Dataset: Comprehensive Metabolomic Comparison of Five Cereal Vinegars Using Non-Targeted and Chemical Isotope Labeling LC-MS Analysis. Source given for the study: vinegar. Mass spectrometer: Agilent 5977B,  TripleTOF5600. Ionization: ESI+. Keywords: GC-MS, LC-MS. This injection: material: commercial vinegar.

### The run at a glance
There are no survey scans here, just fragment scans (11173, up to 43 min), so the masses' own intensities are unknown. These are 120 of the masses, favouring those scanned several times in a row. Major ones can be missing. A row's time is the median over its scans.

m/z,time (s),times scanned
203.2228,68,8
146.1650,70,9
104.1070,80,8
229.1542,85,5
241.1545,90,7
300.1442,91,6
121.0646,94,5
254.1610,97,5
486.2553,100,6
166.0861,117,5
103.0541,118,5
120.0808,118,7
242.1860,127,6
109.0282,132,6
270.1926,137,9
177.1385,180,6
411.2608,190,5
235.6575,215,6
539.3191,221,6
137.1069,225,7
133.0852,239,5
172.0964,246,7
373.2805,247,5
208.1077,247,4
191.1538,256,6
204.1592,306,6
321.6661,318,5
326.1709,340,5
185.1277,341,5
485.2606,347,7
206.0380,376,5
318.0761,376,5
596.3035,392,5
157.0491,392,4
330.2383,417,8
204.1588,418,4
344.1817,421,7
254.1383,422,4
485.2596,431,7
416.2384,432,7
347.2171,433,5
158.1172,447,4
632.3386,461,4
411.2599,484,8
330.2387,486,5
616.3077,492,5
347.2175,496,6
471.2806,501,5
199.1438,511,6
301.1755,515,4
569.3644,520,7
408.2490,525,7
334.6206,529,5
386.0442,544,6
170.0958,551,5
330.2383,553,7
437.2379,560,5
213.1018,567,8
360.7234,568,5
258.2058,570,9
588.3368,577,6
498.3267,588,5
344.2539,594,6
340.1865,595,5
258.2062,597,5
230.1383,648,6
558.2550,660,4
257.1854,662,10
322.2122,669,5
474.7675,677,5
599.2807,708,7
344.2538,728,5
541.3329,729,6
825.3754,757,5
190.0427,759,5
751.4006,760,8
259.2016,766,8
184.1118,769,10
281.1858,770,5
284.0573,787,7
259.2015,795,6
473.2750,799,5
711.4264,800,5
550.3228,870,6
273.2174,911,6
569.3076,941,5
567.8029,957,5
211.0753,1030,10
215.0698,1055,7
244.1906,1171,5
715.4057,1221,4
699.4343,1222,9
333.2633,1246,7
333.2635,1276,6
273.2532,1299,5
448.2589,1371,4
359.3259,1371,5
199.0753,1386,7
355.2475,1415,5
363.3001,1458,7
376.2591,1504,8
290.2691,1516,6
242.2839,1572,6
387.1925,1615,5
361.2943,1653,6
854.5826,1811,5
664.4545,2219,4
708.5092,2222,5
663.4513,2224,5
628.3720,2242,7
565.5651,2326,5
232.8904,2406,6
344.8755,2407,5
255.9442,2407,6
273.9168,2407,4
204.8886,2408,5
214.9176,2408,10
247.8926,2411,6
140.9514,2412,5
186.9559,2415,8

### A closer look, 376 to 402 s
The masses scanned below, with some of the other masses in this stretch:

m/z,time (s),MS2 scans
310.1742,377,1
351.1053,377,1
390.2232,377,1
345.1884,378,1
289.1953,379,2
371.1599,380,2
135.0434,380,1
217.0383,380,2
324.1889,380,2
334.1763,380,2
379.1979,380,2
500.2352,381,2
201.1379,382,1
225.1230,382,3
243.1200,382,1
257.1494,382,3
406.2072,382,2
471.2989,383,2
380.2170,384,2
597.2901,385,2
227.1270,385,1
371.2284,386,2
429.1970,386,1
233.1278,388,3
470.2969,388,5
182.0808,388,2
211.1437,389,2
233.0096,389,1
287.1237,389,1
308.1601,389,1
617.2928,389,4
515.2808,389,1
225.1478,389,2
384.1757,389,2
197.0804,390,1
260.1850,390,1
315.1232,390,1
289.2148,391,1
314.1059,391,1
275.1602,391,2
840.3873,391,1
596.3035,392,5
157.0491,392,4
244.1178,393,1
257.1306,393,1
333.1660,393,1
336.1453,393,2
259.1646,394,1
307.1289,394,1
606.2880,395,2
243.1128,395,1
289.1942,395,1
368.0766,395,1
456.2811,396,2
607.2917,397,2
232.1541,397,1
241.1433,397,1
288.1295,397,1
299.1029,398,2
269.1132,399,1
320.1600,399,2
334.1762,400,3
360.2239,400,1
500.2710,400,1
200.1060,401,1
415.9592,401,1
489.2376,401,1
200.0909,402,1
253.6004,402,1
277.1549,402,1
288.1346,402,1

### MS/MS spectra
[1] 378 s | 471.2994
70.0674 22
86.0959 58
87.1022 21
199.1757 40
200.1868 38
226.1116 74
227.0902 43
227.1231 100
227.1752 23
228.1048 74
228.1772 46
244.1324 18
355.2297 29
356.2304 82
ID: Ion C22H40N5O6+, likely [M+H]+ of C22H39N5O6; structure open. What was isolated is the M+1 isotope of that ion. (p = 0.78)

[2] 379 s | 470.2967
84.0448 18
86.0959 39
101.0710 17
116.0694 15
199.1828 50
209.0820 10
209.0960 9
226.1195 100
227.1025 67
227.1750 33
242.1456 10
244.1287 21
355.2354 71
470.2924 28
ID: Ion C22H40N5O6+, likely [M+H]+ of C22H39N5O6; structure open. (p = 0.89).
Assigned peaks: 84.0448 C4H6NO+; 86.0959 C5H12N+; 101.0710 C4H9N2O+; 209.0960 C15H13O+; 226.1195 C10H16N3O3+; 227.1025 C10H15N2O4+; 227.1750 C12H23N2O2+; 242.1456 C6H20N5O5+; 244.1287 C10H18N3O4+; 355.2354 C17H31N4O4+; 470.2924 C22H40N5O6+ precursor

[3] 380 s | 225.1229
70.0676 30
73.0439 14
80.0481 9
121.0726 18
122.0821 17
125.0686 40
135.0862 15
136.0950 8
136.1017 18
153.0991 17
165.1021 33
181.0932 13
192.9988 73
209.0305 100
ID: Tentative composition C11H17N2O3+. Some main peaks are unassigned, so the spectrum may be mixed.

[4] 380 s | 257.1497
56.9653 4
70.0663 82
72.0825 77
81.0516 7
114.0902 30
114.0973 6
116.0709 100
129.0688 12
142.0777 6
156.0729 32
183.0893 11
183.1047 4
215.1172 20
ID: Tentative composition C12H21N2O4+. This ion alone may not settle the call. (p = 0.81).
Assigned peaks: 70.0663 C4H8N+; 116.0709 C5H10NO2+; 183.0893 C9H13NO3+•

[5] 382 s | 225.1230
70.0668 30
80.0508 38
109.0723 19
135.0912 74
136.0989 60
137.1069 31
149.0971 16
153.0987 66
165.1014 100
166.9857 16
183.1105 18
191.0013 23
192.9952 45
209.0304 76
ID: Tentative composition C11H17N2O3+. The call may need more than this one scan.

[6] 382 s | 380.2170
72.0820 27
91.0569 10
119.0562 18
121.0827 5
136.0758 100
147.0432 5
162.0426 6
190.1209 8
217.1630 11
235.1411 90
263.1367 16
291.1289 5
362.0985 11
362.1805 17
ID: Ion C19H30N3O5+, likely [M+H]+ of C19H29N3O5; structure open. (p = 0.90).
Assigned peaks: 72.0820 C4H10N+; 136.0758 C8H10NO+
Chance of each structure for C19H29N3O5 [M+H]+: Val-tyr-val, CC(C)C(N)C(=O)NC(Cc1ccc(O)cc1)C(=O)NC(C(=O)O)C(C)C (0.23); Tyr-Val-Val, CC(C)C(NC(=O)C(NC(=O)C(N)Cc1ccc(O)cc1)C(C)C)C(=O)O (0.07); none of these (0.70)

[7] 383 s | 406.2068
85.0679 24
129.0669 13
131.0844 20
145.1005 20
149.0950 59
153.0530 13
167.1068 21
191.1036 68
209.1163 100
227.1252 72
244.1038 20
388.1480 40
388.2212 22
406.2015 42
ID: No confident match or formula.

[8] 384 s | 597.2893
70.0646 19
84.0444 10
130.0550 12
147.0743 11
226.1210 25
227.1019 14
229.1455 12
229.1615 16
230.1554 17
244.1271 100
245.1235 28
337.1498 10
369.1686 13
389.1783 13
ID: Fragments with one fitting formula: 84.0444 C4H6NO+, 70.0646 C4H8N+.

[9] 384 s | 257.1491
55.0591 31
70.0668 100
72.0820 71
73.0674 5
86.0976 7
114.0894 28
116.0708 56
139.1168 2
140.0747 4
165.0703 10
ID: Tentative composition C12H21N2O4+. This ion alone may not settle the call.

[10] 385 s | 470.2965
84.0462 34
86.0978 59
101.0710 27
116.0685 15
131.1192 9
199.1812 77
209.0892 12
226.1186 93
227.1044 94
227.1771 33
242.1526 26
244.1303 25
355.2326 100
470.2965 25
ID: Ion C22H40N5O6+, likely [M+H]+ of C22H39N5O6; structure open. (p = 0.90).
Assigned peaks: 101.0710 C4H9N2O+; 131.1192 C6H15N2O+; 199.1812 C11H23N2O+; 209.0892 C5H13N4O5+; 226.1186 C10H16N3O3+; 227.1044 C10H15N2O4+; 227.1771 C12H23N2O2+; 244.1303 C10H18N3O4+; 355.2326 C17H31N4O4+; 470.2965 C22H40N5O6+ precursor

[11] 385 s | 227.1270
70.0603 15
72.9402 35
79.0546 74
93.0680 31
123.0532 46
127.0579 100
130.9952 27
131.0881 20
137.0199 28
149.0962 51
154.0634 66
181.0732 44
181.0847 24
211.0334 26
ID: Precursor loses C2H6O to 181.0847. Fragments with one fitting formula: 79.0546 C6H7+.

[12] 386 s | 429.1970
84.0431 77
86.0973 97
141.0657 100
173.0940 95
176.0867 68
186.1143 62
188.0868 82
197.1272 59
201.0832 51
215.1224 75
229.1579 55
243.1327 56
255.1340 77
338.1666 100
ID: Fragments with one fitting formula: 141.0657 C6H9N2O2+, 86.0973 C5H12N+.

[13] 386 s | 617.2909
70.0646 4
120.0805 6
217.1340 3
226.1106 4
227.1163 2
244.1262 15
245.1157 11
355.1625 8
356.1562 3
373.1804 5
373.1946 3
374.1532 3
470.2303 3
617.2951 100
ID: Fragments with one fitting formula: 120.0805 C8H10N+, 70.0646 C4H8N+.

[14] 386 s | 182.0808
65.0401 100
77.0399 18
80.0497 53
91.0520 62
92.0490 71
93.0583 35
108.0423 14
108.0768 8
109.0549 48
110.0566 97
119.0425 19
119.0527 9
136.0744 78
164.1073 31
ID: Composition C9H12NO3+; not identified further. A better scan would help confirm this. Some main peaks are unassigned, so the spectrum may be mixed.

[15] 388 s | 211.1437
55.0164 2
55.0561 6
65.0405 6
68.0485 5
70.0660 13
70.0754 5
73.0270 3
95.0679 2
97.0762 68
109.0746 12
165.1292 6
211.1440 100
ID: Tentative composition C11H19N2O2+. The call may need more than this one scan. (p = 0.78).
Assigned peaks: 68.0485 C4H6N+; 70.0660 C4H8N+; 97.0762 C5H9N2+; 211.1440 C11H19N2O2+ precursor
Chance of each structure for C11H18N2O2 [M+H]+: 6-(4,5-dimethylimidazol-1-yl)hexanoic acid, Cc1ncn(CCCCCC(=O)O)c1C (0.15); none of these (0.85)

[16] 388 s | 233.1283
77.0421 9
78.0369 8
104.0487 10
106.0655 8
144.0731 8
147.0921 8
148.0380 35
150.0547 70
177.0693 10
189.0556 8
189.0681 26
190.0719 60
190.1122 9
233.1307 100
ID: Tentative composition C13H17N2O2+. The call may need more than this one scan.

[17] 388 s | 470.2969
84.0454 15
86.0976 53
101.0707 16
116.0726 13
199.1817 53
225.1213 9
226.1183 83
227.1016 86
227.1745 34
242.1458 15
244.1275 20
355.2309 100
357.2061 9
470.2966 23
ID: Ion C22H40N5O6+, likely [M+H]+ of C22H39N5O6; structure open. (p = 0.90).
Assigned peaks: 84.0454 C4H6NO+; 86.0976 C5H12N+; 101.0707 C4H9N2O+; 199.1817 C11H23N2O+; 226.1183 C10H16N3O3+; 242.1458 C6H20N5O5+; 470.2966 C22H40N5O6+ precursor

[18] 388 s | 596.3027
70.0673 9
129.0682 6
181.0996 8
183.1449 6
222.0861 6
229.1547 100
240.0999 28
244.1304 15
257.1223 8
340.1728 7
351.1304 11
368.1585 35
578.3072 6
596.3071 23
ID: Ion C26H42N7O9+, likely [M+H]+ of C26H41N7O9; structure open. (p = 0.91). Likely class: Polypeptides. A better scan would help confirm this.
Assigned peaks: 229.1547 C11H21N2O3+; 351.1304 C15H19N4O6+; 368.1585 C15H22N5O6+; 596.3071 C26H42N7O9+ precursor

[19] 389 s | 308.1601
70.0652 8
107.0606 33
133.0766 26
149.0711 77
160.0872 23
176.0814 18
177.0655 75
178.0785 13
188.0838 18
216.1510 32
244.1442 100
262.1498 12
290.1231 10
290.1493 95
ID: Ion C15H22N3O4+, likely [M+H]+ of C15H21N3O4; structure open. (p = 0.82). Likely class: Carboxylic acids and derivatives.
Assigned peaks: 70.0652 C4H8N+; 107.0606 C6H7N2+; 133.0766 C8H9N2+; 149.0711 C8H9N2O+; 160.0872 C9H10N3+; 176.0814 C9H10N3O+; 177.0655 C9H9N2O2+; 178.0785 C14H10+•; 188.0838 C12H12O2+•; 216.1510 C13H18N3+; 244.1442 C14H18N3O+; 290.1493 C15H20N3O3+

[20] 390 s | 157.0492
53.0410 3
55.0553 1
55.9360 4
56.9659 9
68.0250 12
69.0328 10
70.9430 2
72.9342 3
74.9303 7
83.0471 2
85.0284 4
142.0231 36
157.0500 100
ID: Ion C7H9O4+, likely [M+H]+ of C7H8O4; structure open.

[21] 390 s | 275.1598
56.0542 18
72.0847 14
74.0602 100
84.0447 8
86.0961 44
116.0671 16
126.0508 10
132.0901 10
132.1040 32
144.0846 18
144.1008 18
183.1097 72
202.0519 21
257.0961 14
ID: Fragments with one fitting formula: 86.0961 C5H12N+, 84.0447 C4H6NO+, 74.0602 C3H8NO+.

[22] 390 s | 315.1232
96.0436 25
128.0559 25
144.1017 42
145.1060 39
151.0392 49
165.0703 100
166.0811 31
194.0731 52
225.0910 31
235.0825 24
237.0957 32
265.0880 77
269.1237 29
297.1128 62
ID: Precursor loses H2O to 297.1128.

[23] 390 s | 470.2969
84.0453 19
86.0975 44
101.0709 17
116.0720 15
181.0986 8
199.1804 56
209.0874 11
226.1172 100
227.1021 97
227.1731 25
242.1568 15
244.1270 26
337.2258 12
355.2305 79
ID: Ion C22H40N5O6+, likely [M+H]+ of C22H39N5O6; structure open. (p = 0.89).
Assigned peaks: 84.0453 C4H6NO+; 86.0975 C5H12N+; 101.0709 C4H9N2O+; 181.0986 C9H13N2O2+; 199.1804 C11H23N2O+; 209.0874 C5H13N4O5+; 227.1021 C10H15N2O4+; 244.1270 C5H18N5O6+

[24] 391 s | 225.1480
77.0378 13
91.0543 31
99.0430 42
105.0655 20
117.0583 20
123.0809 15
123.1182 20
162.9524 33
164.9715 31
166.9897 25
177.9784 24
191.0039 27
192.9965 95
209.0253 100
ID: Ion C13H21O3+, likely [M+H]+ of C13H20O3; structure open. Some main peaks are unassigned, so the spectrum may be mixed.

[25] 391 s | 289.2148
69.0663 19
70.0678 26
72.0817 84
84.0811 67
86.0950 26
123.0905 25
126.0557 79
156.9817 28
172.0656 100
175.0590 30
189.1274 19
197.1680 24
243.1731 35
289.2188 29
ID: Precursor loses C2H6O to 243.1731. Fragments with one fitting formula: 84.0811 C5H10N+, 72.0817 C4H10N+.

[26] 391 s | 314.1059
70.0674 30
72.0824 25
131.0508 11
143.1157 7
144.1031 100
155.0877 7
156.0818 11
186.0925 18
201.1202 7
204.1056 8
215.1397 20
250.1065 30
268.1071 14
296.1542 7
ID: Fragments with one fitting formula: 156.0818 C11H10N+, 144.1031 C7H14NO2+.

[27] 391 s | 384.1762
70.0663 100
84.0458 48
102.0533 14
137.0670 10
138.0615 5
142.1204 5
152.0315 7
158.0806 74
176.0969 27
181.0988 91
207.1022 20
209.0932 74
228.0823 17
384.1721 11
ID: Tentative composition C17H26N3O7+. (p = 0.67).
Assigned peaks: 70.0663 C4H8N+; 158.0806 C7H12NO3+; 207.1022 C12H15O3+; 209.0932 C10H13N2O3+; 228.0823 C5H14N3O7+
Chance of each structure for C17H25N3O7 [M+H]+: CCOC(=O)C(CCC(=O)O)NC(=O)C1CCCN1C(=O)C1CCC(=O)N1 (in silico) (0.10); none of these (0.90)

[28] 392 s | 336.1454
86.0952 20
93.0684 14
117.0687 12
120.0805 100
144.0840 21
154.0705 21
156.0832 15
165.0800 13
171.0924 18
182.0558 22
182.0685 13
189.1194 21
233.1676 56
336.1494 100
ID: Precursor loses C6H12O6 to 156.0832. Fragments with one fitting formula: 120.0805 C8H10N+.

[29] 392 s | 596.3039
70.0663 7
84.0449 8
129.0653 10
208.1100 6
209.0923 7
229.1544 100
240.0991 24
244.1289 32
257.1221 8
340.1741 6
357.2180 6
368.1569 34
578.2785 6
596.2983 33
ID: Ion C26H42N7O9+, likely [M+H]+ of C26H41N7O9; structure open. (p = 0.91). Likely class: Polypeptides. A better scan would help confirm this.
Assigned peaks: 70.0663 C4H8N+; 84.0449 C4H6NO+; 129.0653 C5H9N2O2+; 209.0923 C10H13N2O3+; 229.1544 C11H21N2O3+; 244.1289 C10H18N3O4+; 357.2180 C21H29N2O3+; 368.1569 C15H22N5O6+; 596.2983 C26H42N7O9+ precursor

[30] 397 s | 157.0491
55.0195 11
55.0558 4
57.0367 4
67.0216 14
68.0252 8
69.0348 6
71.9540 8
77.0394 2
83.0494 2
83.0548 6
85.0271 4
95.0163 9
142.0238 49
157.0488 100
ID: Tentative composition C7H9O4+. A better scan would help confirm this.

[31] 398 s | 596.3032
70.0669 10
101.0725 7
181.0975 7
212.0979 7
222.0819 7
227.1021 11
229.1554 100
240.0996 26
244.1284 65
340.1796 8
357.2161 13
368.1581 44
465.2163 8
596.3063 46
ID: Ion C26H42N7O9+, likely [M+H]+ of C26H41N7O9; structure open. (p = 0.90). Likely class: Polypeptides. A better scan would help confirm this.
Assigned peaks: 181.0975 C9H13N2O2+; 222.0819 C5H12N5O5+; 227.1021 C10H15N2O4+; 229.1554 C11H21N2O3+; 244.1284 C10H18N3O4+; 368.1581 C15H22N5O6+; 465.2163 C25H29N4O5+; 596.3063 C26H42N7O9+ precursor

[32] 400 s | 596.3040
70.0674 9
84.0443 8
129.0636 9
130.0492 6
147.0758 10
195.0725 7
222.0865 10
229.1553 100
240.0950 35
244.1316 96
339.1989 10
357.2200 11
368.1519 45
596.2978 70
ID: Fragments with one fitting formula: 147.0758 C5H11N2O3+, 84.0443 C4H6NO+.

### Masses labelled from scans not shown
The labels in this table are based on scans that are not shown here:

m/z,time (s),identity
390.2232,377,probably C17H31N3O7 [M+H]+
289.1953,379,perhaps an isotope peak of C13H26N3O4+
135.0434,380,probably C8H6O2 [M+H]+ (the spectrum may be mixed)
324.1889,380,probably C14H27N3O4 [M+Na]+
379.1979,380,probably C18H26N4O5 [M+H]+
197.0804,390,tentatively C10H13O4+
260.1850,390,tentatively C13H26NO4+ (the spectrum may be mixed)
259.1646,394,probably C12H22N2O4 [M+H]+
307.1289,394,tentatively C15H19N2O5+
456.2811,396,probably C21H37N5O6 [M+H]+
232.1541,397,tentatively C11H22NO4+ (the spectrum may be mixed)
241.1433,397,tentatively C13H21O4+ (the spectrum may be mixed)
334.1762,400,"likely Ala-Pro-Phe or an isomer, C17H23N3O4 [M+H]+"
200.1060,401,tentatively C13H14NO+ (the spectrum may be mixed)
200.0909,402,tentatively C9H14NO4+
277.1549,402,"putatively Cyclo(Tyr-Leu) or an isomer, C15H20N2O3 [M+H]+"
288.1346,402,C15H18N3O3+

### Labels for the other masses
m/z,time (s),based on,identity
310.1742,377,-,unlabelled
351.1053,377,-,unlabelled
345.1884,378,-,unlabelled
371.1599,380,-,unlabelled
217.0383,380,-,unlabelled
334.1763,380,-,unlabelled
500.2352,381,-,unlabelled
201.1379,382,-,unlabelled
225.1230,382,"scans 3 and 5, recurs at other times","tentatively C11H17N2O3+ (the spectrum may be mixed) (perhaps background, or a peak's tail)"
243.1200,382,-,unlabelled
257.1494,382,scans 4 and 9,tentatively C12H21N2O4+
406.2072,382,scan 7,unlabelled
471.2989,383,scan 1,perhaps an isotope peak of C22H40N5O6+
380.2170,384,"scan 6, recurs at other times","probably C19H29N3O5 [M+H]+ (perhaps background, or a peak's tail)"
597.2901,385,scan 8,unlabelled
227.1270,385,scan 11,unlabelled
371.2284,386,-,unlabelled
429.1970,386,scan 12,unlabelled
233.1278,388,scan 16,tentatively C13H17N2O2+
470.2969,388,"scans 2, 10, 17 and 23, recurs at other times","probably C22H39N5O6 [M+H]+ (perhaps background, or a peak's tail)"
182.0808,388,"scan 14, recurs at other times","probably C9H12NO3+ (the spectrum may be mixed) (perhaps background, or a peak's tail)"
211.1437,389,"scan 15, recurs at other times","tentatively C11H19N2O2+ (perhaps background, or a peak's tail)"
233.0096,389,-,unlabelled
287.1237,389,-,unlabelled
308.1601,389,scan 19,probably C15H21N3O4 [M+H]+
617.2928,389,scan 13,unlabelled
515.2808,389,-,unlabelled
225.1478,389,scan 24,probably C13H20O3 [M+H]+ (the spectrum may be mixed)
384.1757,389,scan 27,tentatively C17H26N3O7+
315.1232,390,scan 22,unlabelled
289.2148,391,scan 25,unlabelled
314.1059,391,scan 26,unlabelled
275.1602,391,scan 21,unlabelled
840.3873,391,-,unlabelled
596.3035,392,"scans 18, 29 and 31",probably C26H41N7O9 [M+H]+
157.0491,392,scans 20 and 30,probably C7H8O4 [M+H]+
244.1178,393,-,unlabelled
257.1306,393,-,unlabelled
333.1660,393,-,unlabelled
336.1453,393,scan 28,unlabelled
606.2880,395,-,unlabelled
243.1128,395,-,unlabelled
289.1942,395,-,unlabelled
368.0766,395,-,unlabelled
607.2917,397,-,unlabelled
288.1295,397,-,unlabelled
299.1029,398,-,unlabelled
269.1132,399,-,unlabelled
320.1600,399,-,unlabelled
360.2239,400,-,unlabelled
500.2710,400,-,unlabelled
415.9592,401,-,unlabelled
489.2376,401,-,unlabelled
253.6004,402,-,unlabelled